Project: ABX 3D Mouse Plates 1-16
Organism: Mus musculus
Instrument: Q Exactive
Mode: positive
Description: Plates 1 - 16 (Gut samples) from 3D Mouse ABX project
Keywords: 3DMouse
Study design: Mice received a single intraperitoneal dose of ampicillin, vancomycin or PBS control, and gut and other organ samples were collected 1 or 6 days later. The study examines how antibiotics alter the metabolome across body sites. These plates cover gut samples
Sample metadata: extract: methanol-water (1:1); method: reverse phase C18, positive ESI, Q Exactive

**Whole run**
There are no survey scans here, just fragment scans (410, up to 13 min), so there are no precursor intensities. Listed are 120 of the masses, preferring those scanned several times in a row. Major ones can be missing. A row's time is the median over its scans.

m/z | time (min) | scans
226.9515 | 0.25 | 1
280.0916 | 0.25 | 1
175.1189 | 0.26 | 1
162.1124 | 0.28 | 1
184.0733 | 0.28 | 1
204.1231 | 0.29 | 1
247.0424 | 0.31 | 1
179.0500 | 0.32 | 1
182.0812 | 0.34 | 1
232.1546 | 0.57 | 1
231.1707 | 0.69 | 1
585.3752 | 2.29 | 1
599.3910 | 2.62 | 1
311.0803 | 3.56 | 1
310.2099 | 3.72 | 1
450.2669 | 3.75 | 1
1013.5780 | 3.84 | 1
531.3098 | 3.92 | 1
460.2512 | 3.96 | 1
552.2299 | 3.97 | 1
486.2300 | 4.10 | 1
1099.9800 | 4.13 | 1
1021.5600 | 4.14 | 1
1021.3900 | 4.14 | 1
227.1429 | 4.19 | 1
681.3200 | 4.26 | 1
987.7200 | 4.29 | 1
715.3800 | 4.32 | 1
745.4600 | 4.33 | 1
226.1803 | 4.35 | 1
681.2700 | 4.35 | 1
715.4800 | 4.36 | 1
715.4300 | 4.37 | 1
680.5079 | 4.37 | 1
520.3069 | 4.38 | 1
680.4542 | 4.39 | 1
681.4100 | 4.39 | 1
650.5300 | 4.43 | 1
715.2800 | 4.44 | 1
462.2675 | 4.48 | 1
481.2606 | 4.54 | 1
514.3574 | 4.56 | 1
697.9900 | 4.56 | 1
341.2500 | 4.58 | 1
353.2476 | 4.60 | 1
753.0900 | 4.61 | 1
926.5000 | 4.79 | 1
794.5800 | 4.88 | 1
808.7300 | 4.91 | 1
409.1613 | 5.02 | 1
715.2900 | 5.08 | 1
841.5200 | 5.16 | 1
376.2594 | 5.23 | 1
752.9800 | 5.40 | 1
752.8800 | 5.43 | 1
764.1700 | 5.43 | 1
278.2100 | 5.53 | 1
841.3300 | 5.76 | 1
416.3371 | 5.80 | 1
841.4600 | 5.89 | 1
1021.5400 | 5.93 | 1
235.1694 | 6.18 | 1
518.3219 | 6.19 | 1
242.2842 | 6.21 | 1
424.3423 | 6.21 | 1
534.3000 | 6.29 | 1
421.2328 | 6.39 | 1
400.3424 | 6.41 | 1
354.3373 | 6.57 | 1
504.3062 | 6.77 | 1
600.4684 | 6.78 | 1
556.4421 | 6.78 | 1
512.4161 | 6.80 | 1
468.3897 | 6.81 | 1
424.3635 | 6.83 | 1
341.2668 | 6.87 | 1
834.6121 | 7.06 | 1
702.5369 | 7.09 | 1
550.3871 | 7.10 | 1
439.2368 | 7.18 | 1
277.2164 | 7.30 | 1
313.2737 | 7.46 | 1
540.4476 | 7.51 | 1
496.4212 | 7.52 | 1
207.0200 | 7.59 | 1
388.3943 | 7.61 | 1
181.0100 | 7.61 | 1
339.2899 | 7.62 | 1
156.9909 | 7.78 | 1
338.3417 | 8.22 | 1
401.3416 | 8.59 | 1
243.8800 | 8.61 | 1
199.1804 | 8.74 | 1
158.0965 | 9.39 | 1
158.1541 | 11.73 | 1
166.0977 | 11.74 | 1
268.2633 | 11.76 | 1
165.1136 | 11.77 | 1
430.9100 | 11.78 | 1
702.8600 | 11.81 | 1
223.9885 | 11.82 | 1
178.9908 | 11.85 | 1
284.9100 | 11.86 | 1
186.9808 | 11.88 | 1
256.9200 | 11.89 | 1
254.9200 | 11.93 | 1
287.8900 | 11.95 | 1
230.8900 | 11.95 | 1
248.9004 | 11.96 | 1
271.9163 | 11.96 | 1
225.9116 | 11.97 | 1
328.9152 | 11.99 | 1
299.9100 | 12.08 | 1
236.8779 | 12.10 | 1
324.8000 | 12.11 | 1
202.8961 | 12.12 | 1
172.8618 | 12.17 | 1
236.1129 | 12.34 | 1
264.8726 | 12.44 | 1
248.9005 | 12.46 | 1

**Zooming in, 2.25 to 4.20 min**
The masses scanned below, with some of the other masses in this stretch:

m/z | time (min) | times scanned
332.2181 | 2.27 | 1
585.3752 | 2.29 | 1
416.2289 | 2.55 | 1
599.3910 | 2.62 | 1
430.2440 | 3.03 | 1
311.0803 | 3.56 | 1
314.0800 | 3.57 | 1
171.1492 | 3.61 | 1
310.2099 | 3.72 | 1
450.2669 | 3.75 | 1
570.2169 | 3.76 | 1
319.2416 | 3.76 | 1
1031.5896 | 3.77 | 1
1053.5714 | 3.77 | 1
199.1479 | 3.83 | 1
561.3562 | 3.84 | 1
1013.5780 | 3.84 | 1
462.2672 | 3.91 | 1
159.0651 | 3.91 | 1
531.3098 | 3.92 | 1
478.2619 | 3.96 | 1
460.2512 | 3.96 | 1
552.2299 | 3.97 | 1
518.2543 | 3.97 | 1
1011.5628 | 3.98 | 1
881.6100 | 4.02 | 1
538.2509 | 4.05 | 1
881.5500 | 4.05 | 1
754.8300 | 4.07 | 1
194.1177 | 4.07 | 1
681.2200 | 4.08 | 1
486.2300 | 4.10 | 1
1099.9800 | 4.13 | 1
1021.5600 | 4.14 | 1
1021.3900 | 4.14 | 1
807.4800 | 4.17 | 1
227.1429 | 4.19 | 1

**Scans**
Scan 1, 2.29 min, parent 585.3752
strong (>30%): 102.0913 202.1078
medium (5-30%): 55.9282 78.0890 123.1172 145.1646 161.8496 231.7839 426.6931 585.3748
Ion formula probably C30H53N2O9+.
Ranked candidates for C30H52N2O9 [M+H]+: CC1(C)CC(OC(=O)CCC(=O)OC2CC(C)(C)N(CCOC(=O)CCC(=O)O)C(C)(C)C2)CC(C)(C)N1CCO (in silico): 10% | something else: 90%

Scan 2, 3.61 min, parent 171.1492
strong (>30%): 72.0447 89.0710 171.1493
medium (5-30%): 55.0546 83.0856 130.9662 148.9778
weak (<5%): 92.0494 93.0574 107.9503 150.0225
Likely formula C9H18N2O ([M+H]+, ion C9H19N2O+).
Ranked candidates for C9H18N2O [M+H]+: 3-Cyclohexyl-1,1-dimethylurea, CN(C)C(=O)NC1CCCCC1: 28% | something else: 72%

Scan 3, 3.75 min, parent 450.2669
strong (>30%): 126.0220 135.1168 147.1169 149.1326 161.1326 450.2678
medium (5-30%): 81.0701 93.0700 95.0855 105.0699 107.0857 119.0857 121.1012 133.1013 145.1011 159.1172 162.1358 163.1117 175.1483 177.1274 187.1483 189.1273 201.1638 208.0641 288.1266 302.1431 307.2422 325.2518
Tentatively CC(CC(=O)NCCS(=O)(=O)O)C1CCC2C3C(O)CC4CC(O)CCC4(C)C3CCC12C or a related isomer (C25H43NO6S, [M+H-2H2O]+).

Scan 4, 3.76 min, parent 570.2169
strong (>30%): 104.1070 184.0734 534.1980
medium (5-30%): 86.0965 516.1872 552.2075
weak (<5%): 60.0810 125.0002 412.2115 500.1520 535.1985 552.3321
Precursor loses H2O to 552.2075. Fragments with one fitting formula: 104.1070 C5H14NO+, 86.0965 C5H12N+. Possible markers: 104.1070 (choline). Formula candidates: C30H38NO6P2+, score 0.58; C26H36NO13+, score 0.32.

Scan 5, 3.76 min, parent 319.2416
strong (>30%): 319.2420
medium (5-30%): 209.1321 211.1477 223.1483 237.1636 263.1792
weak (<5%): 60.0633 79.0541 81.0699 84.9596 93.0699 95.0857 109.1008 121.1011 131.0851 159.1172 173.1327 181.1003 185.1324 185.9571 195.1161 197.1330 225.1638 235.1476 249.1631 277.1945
Precursor loses C3H6 to 277.1945, C4H8 to 263.1792. Ion formula probably C24H31+. This scan alone may not settle the call.

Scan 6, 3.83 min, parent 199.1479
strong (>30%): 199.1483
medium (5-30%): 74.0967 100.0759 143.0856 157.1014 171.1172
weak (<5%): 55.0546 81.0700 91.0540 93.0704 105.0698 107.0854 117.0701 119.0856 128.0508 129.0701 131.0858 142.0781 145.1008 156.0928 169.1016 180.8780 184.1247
Precursor loses C2H4 to 171.1172, C3H6 to 157.1014, C4H8 to 143.0856, C5H8 to 131.0858. Ion formula C15H19+; adduct and structure open.

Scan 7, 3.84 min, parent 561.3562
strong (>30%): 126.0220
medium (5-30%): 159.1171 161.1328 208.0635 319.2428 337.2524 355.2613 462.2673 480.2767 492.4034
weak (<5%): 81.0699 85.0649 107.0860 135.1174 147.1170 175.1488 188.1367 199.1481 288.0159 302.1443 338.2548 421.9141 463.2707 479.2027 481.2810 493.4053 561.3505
Ion formula probably C28H53N2O7S+. Likely class: Steroids and steroid derivatives.
Ranked candidates for C28H49NO7S [M+NH4]+: CCC1C(O)C2C3CCC(C(C)CCC(=O)NCCS(=O)(=O)O)C3(C)CC(O)C2C2(C)CCC(O)CC12: 10% | COC1(OC)CCC2(C)C(CC(O)C3C2CCC2(C)C(C(C)CCC(=O)NCCS(=O)(=O)O)CCC32)C1 (in silico): 6% | something else: 84%

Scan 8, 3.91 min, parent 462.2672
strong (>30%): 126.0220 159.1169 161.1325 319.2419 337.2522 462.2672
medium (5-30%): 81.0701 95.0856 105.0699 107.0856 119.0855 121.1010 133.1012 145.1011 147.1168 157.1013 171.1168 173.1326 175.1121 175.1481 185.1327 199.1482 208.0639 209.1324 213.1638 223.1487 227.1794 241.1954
Ion formula probably C26H40NO4S+.

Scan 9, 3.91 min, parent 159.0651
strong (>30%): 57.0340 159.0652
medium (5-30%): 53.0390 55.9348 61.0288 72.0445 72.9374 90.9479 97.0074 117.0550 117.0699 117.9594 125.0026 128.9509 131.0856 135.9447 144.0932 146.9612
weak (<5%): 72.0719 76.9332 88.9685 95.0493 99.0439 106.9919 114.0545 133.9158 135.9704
Ion formula probably C7H11O4+.
Ranked candidates: Glyceryl diacetate, CC(=O)OCC(CO)OC(C)=O as [M+H-H2O]+: 18% | [(E)-3-acetyloxyprop-2-enyl] acetate, CC(=O)OC=CCOC(C)=O as [M+H]+: 4% | 2-acetyloxyprop-1-enyl acetate, CC(=O)OC=C(C)OC(C)=O as [M+H]+: 3% | something else: 75%

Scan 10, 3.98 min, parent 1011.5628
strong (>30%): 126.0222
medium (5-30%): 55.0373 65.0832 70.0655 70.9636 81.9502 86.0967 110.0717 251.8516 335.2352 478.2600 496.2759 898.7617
Fragments with one fitting formula: 110.0717 C5H8N3+, 86.0967 C5H12N+, 70.0655 C4H8N+.

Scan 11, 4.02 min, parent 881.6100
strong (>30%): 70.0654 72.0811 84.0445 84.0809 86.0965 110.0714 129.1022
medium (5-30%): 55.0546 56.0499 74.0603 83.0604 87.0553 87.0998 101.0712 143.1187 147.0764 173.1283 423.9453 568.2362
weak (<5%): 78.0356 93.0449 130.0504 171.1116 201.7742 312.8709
Fragments with one fitting formula: 129.1022 C6H13N2O+, 110.0714 C5H8N3+, 86.0965 C5H12N+, 72.0811 C4H10N+, 70.0654 C4H8N+. Possible markers: 110.0714 (histidine immonium), 86.0965 (leucine or isoleucine immonium), 70.0654 (proline immonium).

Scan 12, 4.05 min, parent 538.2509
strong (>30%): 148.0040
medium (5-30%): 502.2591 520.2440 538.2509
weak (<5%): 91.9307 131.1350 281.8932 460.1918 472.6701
Formula candidates: C24H41KN3O8+, score 0.08.

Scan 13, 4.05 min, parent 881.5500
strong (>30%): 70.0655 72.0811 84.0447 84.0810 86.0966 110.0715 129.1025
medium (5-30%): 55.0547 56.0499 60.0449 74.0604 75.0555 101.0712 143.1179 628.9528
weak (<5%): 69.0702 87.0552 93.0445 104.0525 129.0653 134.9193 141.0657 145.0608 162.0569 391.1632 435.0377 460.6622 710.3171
Ion formula probably C42H74N9O11+. What was isolated is the M+1 isotope of that ion.

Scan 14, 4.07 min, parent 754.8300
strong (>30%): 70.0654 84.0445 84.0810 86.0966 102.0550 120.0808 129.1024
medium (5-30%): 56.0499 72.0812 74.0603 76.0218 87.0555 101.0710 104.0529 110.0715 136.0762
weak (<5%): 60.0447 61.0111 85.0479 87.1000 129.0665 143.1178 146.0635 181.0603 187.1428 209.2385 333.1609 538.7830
Fragments with one fitting formula: 129.1024 C6H13N2O+, 86.0966 C5H12N+, 84.0810 C5H10N+, 84.0445 C4H6NO+, 70.0654 C4H8N+. Possible markers: 86.0966 (leucine or isoleucine immonium), 84.0810 (lysine or pipecolate immonium), 84.0445 (glutamate or glutamine fragment).

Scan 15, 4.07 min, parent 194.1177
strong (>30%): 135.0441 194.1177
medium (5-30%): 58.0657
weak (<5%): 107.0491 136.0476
Precursor loses C3H9N to 135.0441. [M]+ of C11H16NO2; best candidate, uncertain: (4-carboxyphenyl)methyl-trimethylazanium, C[N+](C)(C)Cc1ccc(C(=O)O)cc1.
Ranked candidates for C11H16NO2 [M]+: (4-carboxyphenyl)methyl-trimethylazanium, C[N+](C)(C)Cc1ccc(C(=O)O)cc1: 58% | (3-carboxyphenyl)methyl-trimethylazanium, C[N+](C)(C)Cc1cccc(C(=O)O)c1: 6% | something else: 36%

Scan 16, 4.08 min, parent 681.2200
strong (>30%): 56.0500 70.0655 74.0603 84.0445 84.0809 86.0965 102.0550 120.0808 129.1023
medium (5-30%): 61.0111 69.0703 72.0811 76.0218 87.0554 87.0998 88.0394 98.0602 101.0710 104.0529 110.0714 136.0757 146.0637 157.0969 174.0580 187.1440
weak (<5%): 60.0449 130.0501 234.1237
Fragments with one fitting formula: 129.1023 C6H13N2O+, 102.0550 C4H8NO2+, 86.0965 C5H12N+, 84.0809 C5H10N+, 84.0445 C4H6NO+. Possible markers: 86.0965 (leucine or isoleucine immonium), 84.0809 (lysine or pipecolate immonium), 84.0445 (glutamate or glutamine fragment).

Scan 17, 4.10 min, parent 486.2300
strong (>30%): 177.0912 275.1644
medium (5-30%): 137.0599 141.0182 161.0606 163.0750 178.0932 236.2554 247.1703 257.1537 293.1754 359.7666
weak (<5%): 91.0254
Fragments with one fitting formula: 141.0182 C6H5O4+, 137.0599 C8H9O2+. Formula candidates: C18H36N3O12+, score 0.32.

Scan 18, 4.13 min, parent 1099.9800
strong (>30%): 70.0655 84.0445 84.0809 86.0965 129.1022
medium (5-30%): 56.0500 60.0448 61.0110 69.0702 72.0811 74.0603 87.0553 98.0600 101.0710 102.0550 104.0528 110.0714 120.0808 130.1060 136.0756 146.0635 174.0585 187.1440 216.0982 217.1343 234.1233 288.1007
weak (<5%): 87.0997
Fragments with one fitting formula: 129.1022 C6H13N2O+, 86.0965 C5H12N+, 84.0809 C5H10N+, 84.0445 C4H6NO+, 70.0655 C4H8N+. Possible markers: 86.0965 (leucine or isoleucine immonium), 84.0809 (lysine or pipecolate immonium), 84.0445 (glutamate or glutamine fragment).

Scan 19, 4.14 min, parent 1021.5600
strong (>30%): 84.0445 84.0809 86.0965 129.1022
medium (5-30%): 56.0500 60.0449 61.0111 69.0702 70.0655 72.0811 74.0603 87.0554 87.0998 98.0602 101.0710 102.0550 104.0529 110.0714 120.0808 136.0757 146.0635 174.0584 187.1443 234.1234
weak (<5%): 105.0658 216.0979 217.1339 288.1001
Fragments with one fitting formula: 129.1022 C6H13N2O+, 120.0808 C8H10N+, 86.0965 C5H12N+, 84.0809 C5H10N+, 84.0445 C4H6NO+. Possible markers: 120.0808 (phenylalanine immonium), 86.0965 (leucine or isoleucine immonium), 84.0809 (lysine or pipecolate immonium).

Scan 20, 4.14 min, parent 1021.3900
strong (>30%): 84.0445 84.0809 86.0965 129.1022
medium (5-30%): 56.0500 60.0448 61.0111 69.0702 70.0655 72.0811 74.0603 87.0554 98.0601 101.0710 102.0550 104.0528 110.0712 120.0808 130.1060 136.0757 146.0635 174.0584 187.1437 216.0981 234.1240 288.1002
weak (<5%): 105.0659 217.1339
Fragments with one fitting formula: 129.1022 C6H13N2O+, 86.0965 C5H12N+, 84.0809 C5H10N+, 84.0445 C4H6NO+, 70.0655 C4H8N+. Possible markers: 86.0965 (leucine or isoleucine immonium), 84.0809 (lysine or pipecolate immonium), 84.0445 (glutamate or glutamine fragment).

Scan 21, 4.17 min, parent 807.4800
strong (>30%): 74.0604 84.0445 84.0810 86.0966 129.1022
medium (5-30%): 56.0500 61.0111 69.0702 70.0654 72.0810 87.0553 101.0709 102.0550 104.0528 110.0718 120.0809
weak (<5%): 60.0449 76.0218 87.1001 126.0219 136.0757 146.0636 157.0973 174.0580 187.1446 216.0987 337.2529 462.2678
Fragments with one fitting formula: 129.1022 C6H13N2O+, 86.0966 C5H12N+, 84.0810 C5H10N+, 84.0445 C4H6NO+, 74.0604 C3H8NO+. Possible markers: 86.0966 (leucine or isoleucine immonium), 84.0810 (lysine or pipecolate immonium), 84.0445 (glutamate or glutamine fragment).

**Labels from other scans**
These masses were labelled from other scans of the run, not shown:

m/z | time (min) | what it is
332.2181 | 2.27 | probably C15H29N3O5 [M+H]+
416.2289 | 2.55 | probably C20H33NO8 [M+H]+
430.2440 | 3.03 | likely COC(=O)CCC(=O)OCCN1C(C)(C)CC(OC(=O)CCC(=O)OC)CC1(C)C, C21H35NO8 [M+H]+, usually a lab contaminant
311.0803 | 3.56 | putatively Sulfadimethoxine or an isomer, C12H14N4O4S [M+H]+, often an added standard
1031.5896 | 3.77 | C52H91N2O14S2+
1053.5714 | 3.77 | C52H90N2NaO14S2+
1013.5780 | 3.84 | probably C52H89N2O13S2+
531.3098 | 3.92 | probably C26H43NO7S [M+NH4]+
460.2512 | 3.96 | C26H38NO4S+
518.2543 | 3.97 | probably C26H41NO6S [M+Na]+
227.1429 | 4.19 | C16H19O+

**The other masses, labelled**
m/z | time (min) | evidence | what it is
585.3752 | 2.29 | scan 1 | tentatively C30H53N2O9+
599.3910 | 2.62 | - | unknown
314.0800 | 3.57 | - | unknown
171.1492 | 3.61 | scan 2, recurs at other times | probably C9H18N2O [M+H]+ (perhaps background, or a peak's tail)
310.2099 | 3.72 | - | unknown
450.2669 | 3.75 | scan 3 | tentatively CC(CC(=O)NCCS(=O)(=O)O)C1CCC2C3C(O)CC4CC(O)CCC4(C)C3CCC12C or an isomer, C25H43NO6S [M+H-2H2O]+
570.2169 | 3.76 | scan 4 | unknown
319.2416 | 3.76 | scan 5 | tentatively C24H31+
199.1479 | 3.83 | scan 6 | C15H19+
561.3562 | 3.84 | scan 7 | tentatively C28H53N2O7S+
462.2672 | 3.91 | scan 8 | tentatively C26H40NO4S+
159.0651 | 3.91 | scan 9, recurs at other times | tentatively C7H11O4+ (perhaps background, or a peak's tail)
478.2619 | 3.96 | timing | probably [M+H-2H2O]+ of the molecule that gives 531.3098 (C26H43NO7S)
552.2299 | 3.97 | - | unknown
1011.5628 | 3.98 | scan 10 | unknown
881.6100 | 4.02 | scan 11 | unknown
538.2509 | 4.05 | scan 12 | unknown
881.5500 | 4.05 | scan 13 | perhaps an isotope peak of C42H74N9O11+
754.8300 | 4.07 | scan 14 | unknown
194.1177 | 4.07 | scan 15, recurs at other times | tentatively (4-carboxyphenyl)methyl-trimethylazanium, C11H16NO2 [M]+, usually a lab contaminant (perhaps background, or a peak's tail)
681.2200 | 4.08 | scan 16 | unknown
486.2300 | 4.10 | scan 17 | unknown
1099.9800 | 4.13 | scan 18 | unknown
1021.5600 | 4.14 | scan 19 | unknown
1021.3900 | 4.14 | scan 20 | unknown
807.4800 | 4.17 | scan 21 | unknown

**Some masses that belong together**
- At 3.92 min, 2 masses probably come from one molecule, C26H43NO7S: 531.3098 [M+NH4]+ and 478.2619 [M+H-2H2O]+.